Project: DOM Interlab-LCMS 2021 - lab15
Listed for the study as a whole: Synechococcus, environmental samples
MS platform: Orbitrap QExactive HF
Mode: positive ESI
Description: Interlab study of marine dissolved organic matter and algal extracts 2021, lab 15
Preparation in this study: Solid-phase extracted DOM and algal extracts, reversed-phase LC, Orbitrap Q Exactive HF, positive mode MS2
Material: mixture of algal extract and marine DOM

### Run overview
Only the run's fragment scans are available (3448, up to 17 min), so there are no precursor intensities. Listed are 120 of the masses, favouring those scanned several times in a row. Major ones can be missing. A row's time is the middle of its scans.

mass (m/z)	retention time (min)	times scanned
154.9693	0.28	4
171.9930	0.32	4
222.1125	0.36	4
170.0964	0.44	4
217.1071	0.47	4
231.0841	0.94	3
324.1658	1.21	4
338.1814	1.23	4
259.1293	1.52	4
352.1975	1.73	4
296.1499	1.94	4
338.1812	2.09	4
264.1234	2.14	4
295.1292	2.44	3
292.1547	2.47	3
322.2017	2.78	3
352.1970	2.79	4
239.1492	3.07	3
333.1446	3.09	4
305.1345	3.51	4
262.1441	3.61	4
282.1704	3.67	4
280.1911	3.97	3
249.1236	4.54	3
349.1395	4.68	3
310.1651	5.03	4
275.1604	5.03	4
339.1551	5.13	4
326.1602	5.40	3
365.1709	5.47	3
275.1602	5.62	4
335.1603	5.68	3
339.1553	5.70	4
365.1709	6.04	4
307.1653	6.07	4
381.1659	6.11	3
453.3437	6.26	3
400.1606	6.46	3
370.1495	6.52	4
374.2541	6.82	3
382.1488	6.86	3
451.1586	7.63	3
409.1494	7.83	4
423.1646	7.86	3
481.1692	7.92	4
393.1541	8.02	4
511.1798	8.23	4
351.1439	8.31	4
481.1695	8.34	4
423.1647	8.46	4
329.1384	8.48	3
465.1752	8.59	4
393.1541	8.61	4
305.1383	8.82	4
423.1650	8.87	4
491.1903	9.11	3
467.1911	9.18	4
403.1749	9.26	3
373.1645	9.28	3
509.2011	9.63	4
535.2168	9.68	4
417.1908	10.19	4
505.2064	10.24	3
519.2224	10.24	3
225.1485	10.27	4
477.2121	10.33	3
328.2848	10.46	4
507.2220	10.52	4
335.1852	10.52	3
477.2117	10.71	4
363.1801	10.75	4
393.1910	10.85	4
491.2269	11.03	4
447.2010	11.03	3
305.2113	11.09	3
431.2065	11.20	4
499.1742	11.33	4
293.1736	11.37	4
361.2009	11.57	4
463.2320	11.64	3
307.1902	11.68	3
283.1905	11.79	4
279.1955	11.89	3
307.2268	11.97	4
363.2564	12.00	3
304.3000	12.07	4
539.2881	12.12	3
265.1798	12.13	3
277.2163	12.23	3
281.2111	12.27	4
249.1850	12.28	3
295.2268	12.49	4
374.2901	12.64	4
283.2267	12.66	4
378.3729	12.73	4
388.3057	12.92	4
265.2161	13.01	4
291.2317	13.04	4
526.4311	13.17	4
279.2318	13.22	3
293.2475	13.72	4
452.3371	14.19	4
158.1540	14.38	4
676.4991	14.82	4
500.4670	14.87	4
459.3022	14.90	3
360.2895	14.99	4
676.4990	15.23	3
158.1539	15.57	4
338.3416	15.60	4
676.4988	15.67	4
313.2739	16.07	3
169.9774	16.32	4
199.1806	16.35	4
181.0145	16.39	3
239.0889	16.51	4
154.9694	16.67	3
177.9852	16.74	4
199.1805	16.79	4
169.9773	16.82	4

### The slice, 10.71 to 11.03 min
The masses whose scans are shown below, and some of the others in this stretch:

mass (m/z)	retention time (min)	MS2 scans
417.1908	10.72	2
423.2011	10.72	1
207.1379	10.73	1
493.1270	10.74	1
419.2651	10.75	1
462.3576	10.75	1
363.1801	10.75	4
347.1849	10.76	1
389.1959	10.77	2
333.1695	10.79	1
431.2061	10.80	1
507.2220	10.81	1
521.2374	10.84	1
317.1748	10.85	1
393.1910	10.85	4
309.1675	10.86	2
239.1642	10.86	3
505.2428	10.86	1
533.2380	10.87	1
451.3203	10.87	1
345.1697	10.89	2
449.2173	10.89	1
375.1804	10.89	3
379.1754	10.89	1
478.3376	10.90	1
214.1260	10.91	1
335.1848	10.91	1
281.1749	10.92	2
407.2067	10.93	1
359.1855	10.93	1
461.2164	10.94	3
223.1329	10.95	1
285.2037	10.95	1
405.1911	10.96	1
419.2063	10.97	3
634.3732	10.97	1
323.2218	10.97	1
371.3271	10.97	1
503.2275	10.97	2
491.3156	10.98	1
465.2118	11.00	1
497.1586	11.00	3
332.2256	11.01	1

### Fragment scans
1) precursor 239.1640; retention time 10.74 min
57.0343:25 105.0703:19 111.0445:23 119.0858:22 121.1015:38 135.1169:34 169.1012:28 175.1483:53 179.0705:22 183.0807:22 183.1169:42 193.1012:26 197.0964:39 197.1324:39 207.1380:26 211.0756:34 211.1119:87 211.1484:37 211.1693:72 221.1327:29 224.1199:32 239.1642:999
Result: Likely formula C14H22O3 ([M+H]+, ion C14H23O3+). Confidence 0.78.
Assigned peaks: 57.0343 = C3H5O+ | 105.0703 = C8H9+ | 111.0445 = C6H7O2+ | 119.0858 = C9H11+ | 121.1015 = C9H13+ | 135.1169 = C10H15+ | 169.1012 = C13H13+ | 175.1483 = C13H19+ (CH2O2 + H2O lost) | 207.1380 = C13H19O2+ (CH4O lost) | 211.1693 = C13H23O2+ (CO lost) | 239.1642 = C14H23O3+ (precursor)

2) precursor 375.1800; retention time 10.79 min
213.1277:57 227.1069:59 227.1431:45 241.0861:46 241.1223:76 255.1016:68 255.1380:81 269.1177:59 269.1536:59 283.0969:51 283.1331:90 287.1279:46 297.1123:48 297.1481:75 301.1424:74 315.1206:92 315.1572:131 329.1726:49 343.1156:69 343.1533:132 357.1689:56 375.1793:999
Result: Composition C21H27O6+; not identified further. Confidence 1.00.
Assigned peaks: 213.1277 = C15H17O+ | 227.1069 = C15H15O2+ | 227.1431 = C16H19O+ | 241.0861 = C15H13O3+ | 241.1223 = C16H17O2+ | 255.1016 = C16H15O3+ | 255.1380 = C17H19O2+ | 269.1177 = C17H17O3+ | 269.1536 = C18H21O2+ | 283.1331 = C18H19O3+ (C3H8O3 lost) | 287.1279 = C17H19O4+ (C4H8O2 lost) | 297.1123 = C18H17O4+ | 297.1481 = C19H21O3+ (C2H6O3 lost) | 343.1533 = C20H23O5+ (CH4O lost) | 357.1689 = C21H25O5+ (H2O lost) | 375.1793 = C21H27O6+ (precursor)

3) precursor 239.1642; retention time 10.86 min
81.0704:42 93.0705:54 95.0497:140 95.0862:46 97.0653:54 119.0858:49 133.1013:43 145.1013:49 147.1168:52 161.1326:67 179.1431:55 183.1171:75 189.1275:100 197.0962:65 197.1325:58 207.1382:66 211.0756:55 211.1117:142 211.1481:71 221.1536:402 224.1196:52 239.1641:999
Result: Composition C14H23O3+; not identified further. Confidence 1.00.
Assigned peaks: 81.0704 = C6H9+ | 93.0705 = C7H9+ | 95.0497 = C6H7O+ | 95.0862 = C7H11+ | 97.0653 = C6H9O+ | 119.0858 = C9H11+ | 133.1013 = C10H13+ | 145.1013 = C11H13+ | 147.1168 = C11H15+ (C3H8O3 lost) | 161.1326 = C12H17+ (C2H6O3 lost) | 179.1431 = C12H19O+ (C2H4O2 lost) | 189.1275 = C13H17O+ | 207.1382 = C13H19O2+ (CH4O lost) | 221.1536 = C14H21O2+ (H2O lost) | 239.1641 = C14H23O3+ (precursor)

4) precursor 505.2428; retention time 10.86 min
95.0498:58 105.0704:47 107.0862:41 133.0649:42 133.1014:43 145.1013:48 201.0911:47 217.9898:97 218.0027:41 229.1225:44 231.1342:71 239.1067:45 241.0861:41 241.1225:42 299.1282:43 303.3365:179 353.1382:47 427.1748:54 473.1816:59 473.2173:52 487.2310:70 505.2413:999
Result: Best ion formula, uncertain: C27H37O9+. Confidence 0.81.
Assigned peaks: 95.0498 = C6H7O+ | 105.0704 = C8H9+ | 107.0862 = C8H11+ | 133.0649 = C9H9O+ | 133.1014 = C10H13+ | 145.1013 = C11H13+ | 201.0911 = C13H13O2+ | 229.1225 = C15H17O2+ | 239.1067 = C16H15O2+ | 241.0861 = C15H13O3+ | 241.1225 = C16H17O2+ | 299.1282 = C18H19O4+ | 427.1748 = C24H27O7+ | 473.2173 = C26H33O8+ (CH4O lost) | 505.2413 = C27H37O9+ (precursor)

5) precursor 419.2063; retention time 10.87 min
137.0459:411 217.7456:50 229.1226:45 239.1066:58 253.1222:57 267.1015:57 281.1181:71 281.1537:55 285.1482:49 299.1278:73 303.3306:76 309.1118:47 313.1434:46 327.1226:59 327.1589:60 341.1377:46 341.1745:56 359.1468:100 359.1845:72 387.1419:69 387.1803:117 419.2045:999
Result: Losses from the precursor: CH4O to 387.1803. Fragments with one fitting formula: 137.0459 C5H5N4O+. No confident formula. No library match.

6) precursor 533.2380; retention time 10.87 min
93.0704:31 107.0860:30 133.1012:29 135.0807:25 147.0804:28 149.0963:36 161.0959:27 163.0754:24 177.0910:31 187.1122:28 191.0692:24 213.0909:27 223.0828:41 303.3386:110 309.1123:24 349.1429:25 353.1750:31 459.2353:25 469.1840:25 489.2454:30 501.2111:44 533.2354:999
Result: Losses from the precursor: C6H12O6 to 353.1750. Fragments with one fitting formula: 149.0963 C10H13O+, 135.0807 C9H11O+, 133.1012 C10H13+, 107.0860 C8H11+, 93.0704 C7H9+. No confident formula. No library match.

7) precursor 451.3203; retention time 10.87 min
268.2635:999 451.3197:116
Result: Best ion formula, uncertain: C22H47N2O5S+. Confidence 0.73.
Assigned peaks: 268.2635 = C17H34NO+ | 451.3197 = C22H47N2O5S+ (precursor)
Possible structures for C22H46N2O5S [M+H]+ (probability): CCCCCCCCCCCCCC(=O)NCCC[N+](C)(C)CC(O)CS(=O)(=O)[O-] (0.29) | other (0.71)

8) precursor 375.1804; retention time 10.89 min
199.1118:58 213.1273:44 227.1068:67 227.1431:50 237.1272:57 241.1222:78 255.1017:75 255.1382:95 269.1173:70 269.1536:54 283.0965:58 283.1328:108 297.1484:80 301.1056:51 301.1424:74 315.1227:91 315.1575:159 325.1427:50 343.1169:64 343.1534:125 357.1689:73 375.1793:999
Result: Likely formula C21H26O6 ([M+H]+, ion C21H27O6+). Confidence 0.72.
Assigned peaks: 199.1118 = C14H15O+ | 213.1273 = C15H17O+ | 227.1068 = C15H15O2+ | 227.1431 = C16H19O+ | 237.1272 = C17H17O+ | 241.1222 = C16H17O2+ | 255.1017 = C16H15O3+ | 255.1382 = C17H19O2+ | 269.1173 = C17H17O3+ | 269.1536 = C18H21O2+ | 283.1328 = C18H19O3+ (C3H8O3 lost) | 297.1484 = C19H21O3+ (C2H6O3 lost) | 315.1227 = C18H19O5+ (C3H8O lost) | 343.1534 = C20H23O5+ (CH4O lost) | 375.1793 = C21H27O6+ (precursor)

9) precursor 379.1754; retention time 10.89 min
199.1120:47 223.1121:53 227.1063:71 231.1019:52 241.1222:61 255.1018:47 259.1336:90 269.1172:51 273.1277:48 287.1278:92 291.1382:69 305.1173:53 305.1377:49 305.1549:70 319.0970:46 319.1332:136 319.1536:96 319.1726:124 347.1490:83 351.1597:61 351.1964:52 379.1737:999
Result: Best ion formula, uncertain: C20H27O7+. Confidence 0.75.
Assigned peaks: 199.1120 = C14H15O+ | 227.1063 = C15H15O2+ | 231.1019 = C14H15O3+ | 241.1222 = C16H17O2+ | 259.1336 = C16H19O3+ | 269.1172 = C17H17O3+ | 287.1278 = C17H19O4+ (C3H8O3 lost) | 319.1536 = C18H23O5+ (C2H4O2 lost) | 347.1490 = C19H23O6+ (CH4O lost) | 379.1737 = C20H27O7+ (precursor)

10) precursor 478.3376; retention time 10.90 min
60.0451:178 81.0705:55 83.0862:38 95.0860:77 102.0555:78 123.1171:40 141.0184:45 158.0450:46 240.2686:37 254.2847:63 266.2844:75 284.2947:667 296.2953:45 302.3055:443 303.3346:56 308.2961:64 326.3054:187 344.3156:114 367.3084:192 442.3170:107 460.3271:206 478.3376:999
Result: Composition C24H48NO8+; not identified further. Confidence 0.96.
Assigned peaks: 60.0451 = C2H6NO+ | 81.0705 = C6H9+ | 83.0862 = C6H11+ | 95.0860 = C7H11+ | 102.0555 = C4H8NO2+ | 123.1171 = C9H15+ | 141.0184 = C6H5O4+ | 158.0450 = C6H8NO4+ | 240.2686 = C16H34N+ | 254.2847 = C17H36N+ | 266.2844 = C18H36N+ | 284.2947 = C18H38NO+ | 296.2953 = C19H38NO+ | 302.3055 = C18H40NO2+ | 308.2961 = C20H38NO+ | 326.3054 = C20H40NO2+ | 344.3156 = C20H42NO3+ | 442.3170 = C24H44NO6+ (2 H2O lost) | 460.3271 = C24H46NO7+ (H2O lost) | 478.3376 = C24H48NO8+ (precursor)

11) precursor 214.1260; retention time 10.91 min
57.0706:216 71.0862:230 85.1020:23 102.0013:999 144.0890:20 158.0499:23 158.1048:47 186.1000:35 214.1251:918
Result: Best structure, with high confidence: Octhilinone, CCCCCCCCn1sccc1=O (C11H19NOS, [M+H]+). Confidence 0.95.
Assigned peaks: 57.0706 = C4H9+ (piece *CCCC) | 71.0862 = C5H11+ (piece *CCCCC) | 102.0013 = C3H4NOS+ | 214.1251 = C11H20NOS+ (precursor)
Possible structures for C11H19NOS [M+H]+ (probability): Octhilinone, CCCCCCCCn1sccc1=O (0.95) | other (0.05)

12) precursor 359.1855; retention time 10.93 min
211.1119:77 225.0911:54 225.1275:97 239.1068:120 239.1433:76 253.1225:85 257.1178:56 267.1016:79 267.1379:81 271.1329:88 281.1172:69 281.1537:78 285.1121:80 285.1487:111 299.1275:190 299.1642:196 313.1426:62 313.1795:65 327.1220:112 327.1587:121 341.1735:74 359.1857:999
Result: Composition C21H27O5+; not identified further. Confidence 1.00.
Assigned peaks: 211.1119 = C15H15O+ | 225.0911 = C15H13O2+ | 225.1275 = C16H17O+ | 239.1068 = C16H15O2+ | 239.1433 = C17H19O+ | 253.1225 = C17H17O2+ | 257.1178 = C16H17O3+ | 267.1379 = C18H19O2+ (C3H8O3 lost) | 271.1329 = C17H19O3+ (C4H8O2 lost) | 281.1172 = C18H17O3+ | 281.1537 = C19H21O2+ (C2H6O3 lost) | 285.1121 = C17H17O4+ (C4H10O lost) | 285.1487 = C18H21O3+ (C3H6O2 lost) | 299.1275 = C18H19O4+ (C3H8O lost) | 299.1642 = C19H23O3+ (C2H4O2 lost) | 313.1795 = C20H25O3+ (CH2O2 lost) | 327.1587 = C20H23O4+ (CH4O lost) | 359.1857 = C21H27O5+ (precursor)

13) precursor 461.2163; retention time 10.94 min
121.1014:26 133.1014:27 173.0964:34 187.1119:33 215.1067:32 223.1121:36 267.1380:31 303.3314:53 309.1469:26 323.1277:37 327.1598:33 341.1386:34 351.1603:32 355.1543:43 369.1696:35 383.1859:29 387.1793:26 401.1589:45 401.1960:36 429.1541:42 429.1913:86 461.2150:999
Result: Losses from the precursor: CH4O to 429.1913, C2H4O2 to 401.1960. Fragments with one fitting formula: 133.1014 C10H13+, 121.1014 C9H13+. No confident formula. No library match.

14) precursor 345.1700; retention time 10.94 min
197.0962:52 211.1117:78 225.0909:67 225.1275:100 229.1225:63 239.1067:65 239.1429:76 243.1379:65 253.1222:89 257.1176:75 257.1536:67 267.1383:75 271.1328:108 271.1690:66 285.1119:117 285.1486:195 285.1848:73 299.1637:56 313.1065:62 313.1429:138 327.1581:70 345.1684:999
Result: Composition C20H25O5+; not identified further. Confidence 0.99.
Assigned peaks: 197.0962 = C14H13O+ | 211.1117 = C15H15O+ | 225.0909 = C15H13O2+ | 225.1275 = C16H17O+ | 229.1225 = C15H17O2+ | 239.1067 = C16H15O2+ | 239.1429 = C17H19O+ | 243.1379 = C16H19O2+ | 253.1222 = C17H17O2+ (C3H8O3 lost) | 257.1176 = C16H17O3+ (C4H8O2 lost) | 257.1536 = C17H21O2+ (C3H4O3 lost) | 267.1383 = C18H19O2+ (C2H6O3 lost) | 271.1328 = C17H19O3+ (C3H6O2 lost) | 271.1690 = C18H23O2+ (C2H2O3 lost) | 285.1119 = C17H17O4+ (C3H8O lost) | 285.1486 = C18H21O3+ (C2H4O2 lost) | 299.1637 = C19H23O3+ (CH2O2 lost) | 313.1429 = C19H21O4+ (CH4O lost) | 345.1684 = C20H25O5+ (precursor)

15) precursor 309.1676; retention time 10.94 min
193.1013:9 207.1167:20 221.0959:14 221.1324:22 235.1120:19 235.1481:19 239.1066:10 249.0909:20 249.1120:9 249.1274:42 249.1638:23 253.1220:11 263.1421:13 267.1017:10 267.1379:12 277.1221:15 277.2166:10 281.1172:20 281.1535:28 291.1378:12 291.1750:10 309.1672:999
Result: Likely calcium adduct ion: CaC15H29N2S+. Confidence 0.59.

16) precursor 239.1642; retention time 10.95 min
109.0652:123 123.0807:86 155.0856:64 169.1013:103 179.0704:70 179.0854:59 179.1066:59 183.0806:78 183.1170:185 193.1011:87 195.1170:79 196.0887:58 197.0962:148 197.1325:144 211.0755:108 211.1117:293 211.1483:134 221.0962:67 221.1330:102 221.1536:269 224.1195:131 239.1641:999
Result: Composition C14H23O3+; not identified further.

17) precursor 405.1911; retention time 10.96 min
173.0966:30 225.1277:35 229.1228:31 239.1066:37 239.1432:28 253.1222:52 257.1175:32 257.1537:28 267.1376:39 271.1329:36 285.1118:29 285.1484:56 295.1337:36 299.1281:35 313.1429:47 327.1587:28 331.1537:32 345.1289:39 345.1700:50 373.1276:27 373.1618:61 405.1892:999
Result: Composition C22H29O7+; not identified further. Confidence 1.00.
Assigned peaks: 173.0966 = C12H13O+ | 225.1277 = C16H17O+ | 229.1228 = C15H17O2+ | 239.1066 = C16H15O2+ | 239.1432 = C17H19O+ | 253.1222 = C17H17O2+ | 257.1175 = C16H17O3+ | 257.1537 = C17H21O2+ | 267.1376 = C18H19O2+ | 271.1329 = C17H19O3+ | 285.1118 = C17H17O4+ | 285.1484 = C18H21O3+ | 295.1337 = C19H19O3+ | 299.1281 = C18H19O4+ | 313.1429 = C19H21O4+ (C3H8O3 lost) | 327.1587 = C20H23O4+ (C2H6O3 lost) | 331.1537 = C19H23O5+ (C3H6O2 lost) | 345.1700 = C20H25O5+ (C2H4O2 lost) | 405.1892 = C22H29O7+ (precursor)

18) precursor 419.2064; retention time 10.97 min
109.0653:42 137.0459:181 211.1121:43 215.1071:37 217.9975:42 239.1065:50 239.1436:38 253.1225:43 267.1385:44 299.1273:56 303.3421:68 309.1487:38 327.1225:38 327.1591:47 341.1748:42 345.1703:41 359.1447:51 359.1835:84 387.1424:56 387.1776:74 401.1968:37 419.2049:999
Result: Composition C23H31O7+; not identified further. Confidence 0.99.
Assigned peaks: 109.0653 = C7H9O+ | 211.1121 = C15H15O+ | 215.1071 = C14H15O2+ | 239.1065 = C16H15O2+ | 239.1436 = C17H19O+ | 253.1225 = C17H17O2+ | 267.1385 = C18H19O2+ | 299.1273 = C18H19O4+ | 309.1487 = C20H21O3+ | 327.1591 = C20H23O4+ (C3H8O3 lost) | 341.1748 = C21H25O4+ (C2H6O3 lost) | 345.1703 = C20H25O5+ (C3H6O2 lost) | 401.1968 = C23H29O6+ (H2O lost) | 419.2049 = C23H31O7+ (precursor)

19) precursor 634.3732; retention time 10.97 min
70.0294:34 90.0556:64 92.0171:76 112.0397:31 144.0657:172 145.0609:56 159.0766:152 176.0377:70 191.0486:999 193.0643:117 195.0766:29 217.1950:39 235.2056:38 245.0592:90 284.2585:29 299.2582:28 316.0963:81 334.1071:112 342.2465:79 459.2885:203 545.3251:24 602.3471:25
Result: Fragments with one fitting formula: 159.0766 C6H11N2O3+, 145.0609 C5H9N2O3+, 144.0657 C6H10NO3+, 90.0556 C3H8NO2+. No confident formula. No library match.

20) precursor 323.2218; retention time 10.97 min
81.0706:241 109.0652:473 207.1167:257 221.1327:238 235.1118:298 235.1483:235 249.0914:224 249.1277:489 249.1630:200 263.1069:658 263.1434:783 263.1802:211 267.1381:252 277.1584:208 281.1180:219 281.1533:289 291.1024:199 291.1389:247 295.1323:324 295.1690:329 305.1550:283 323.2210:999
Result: Best ion formula, uncertain: C19H31O4+.

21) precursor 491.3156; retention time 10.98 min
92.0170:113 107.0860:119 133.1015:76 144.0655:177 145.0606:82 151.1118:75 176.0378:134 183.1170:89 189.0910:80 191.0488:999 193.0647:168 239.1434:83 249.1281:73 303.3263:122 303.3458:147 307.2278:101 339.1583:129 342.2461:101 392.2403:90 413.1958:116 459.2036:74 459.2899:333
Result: Losses from the precursor: CH4O to 459.2899. Fragments with one fitting formula: 151.1118 C10H15O+, 145.0606 C5H9N2O3+, 144.0655 C6H10NO3+, 133.1015 C10H13+, 107.0860 C8H11+. No confident formula. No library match.

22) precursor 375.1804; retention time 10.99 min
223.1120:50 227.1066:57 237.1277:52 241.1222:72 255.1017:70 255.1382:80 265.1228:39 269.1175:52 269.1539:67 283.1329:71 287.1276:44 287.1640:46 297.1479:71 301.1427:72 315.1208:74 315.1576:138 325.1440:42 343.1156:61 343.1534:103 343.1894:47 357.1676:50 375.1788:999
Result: Likely formula C21H26O6 ([M+H]+, ion C21H27O6+). Confidence 0.72.
Assigned peaks: 223.1120 = C16H15O+ | 227.1066 = C15H15O2+ | 237.1277 = C17H17O+ | 241.1222 = C16H17O2+ | 255.1017 = C16H15O3+ | 255.1382 = C17H19O2+ | 265.1228 = C18H17O2+ | 269.1175 = C17H17O3+ | 269.1539 = C18H21O2+ | 283.1329 = C18H19O3+ (C3H8O3 lost) | 287.1276 = C17H19O4+ (C4H8O2 lost) | 287.1640 = C18H23O3+ (C3H4O3 lost) | 297.1479 = C19H21O3+ (C2H6O3 lost) | 325.1440 = C20H21O4+ | 343.1534 = C20H23O5+ (CH4O lost) | 375.1788 = C21H27O6+ (precursor)

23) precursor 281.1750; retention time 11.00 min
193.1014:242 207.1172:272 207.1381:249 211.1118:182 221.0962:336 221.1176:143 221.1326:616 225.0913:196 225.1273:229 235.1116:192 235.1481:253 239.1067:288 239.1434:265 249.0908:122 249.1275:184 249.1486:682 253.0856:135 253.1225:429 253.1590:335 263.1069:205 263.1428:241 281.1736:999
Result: Best ion formula, uncertain: C16H25O4+.

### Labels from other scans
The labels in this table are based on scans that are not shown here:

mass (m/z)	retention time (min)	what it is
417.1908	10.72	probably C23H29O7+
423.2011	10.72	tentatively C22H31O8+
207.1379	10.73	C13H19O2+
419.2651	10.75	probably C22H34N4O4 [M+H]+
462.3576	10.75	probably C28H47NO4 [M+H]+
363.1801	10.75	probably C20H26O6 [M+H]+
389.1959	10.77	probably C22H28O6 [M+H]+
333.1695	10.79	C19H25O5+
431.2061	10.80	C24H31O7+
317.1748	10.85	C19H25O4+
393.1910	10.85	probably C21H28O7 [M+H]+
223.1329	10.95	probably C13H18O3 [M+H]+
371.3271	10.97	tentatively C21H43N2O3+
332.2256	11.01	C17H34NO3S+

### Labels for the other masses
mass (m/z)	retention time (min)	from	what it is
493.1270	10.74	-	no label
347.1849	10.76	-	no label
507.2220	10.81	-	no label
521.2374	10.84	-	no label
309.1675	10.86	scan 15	probably a calcium adduct ion
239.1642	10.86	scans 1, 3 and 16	probably C14H22O3 [M+H]+
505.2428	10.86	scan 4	tentatively C27H37O9+
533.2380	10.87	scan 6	no label
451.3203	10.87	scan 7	tentatively C22H47N2O5S+
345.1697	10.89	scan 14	C20H25O5+
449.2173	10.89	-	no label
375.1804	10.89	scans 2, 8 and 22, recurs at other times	probably C21H26O6 [M+H]+ (perhaps background, or a peak's tail)
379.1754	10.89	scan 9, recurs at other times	tentatively C20H27O7+ (perhaps background, or a peak's tail)
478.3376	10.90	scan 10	C24H48NO8+
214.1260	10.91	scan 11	Octhilinone, C11H19NOS [M+H]+, usually a lab contaminant
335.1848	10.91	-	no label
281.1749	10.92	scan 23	tentatively C16H25O4+
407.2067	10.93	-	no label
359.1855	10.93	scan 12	C21H27O5+
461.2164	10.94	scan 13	no label
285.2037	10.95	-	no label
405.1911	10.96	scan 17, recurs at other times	C22H29O7+ (perhaps background, or a peak's tail)
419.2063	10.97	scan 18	C23H31O7+
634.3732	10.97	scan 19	no label
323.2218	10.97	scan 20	tentatively C19H31O4+
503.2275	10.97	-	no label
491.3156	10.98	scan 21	no label
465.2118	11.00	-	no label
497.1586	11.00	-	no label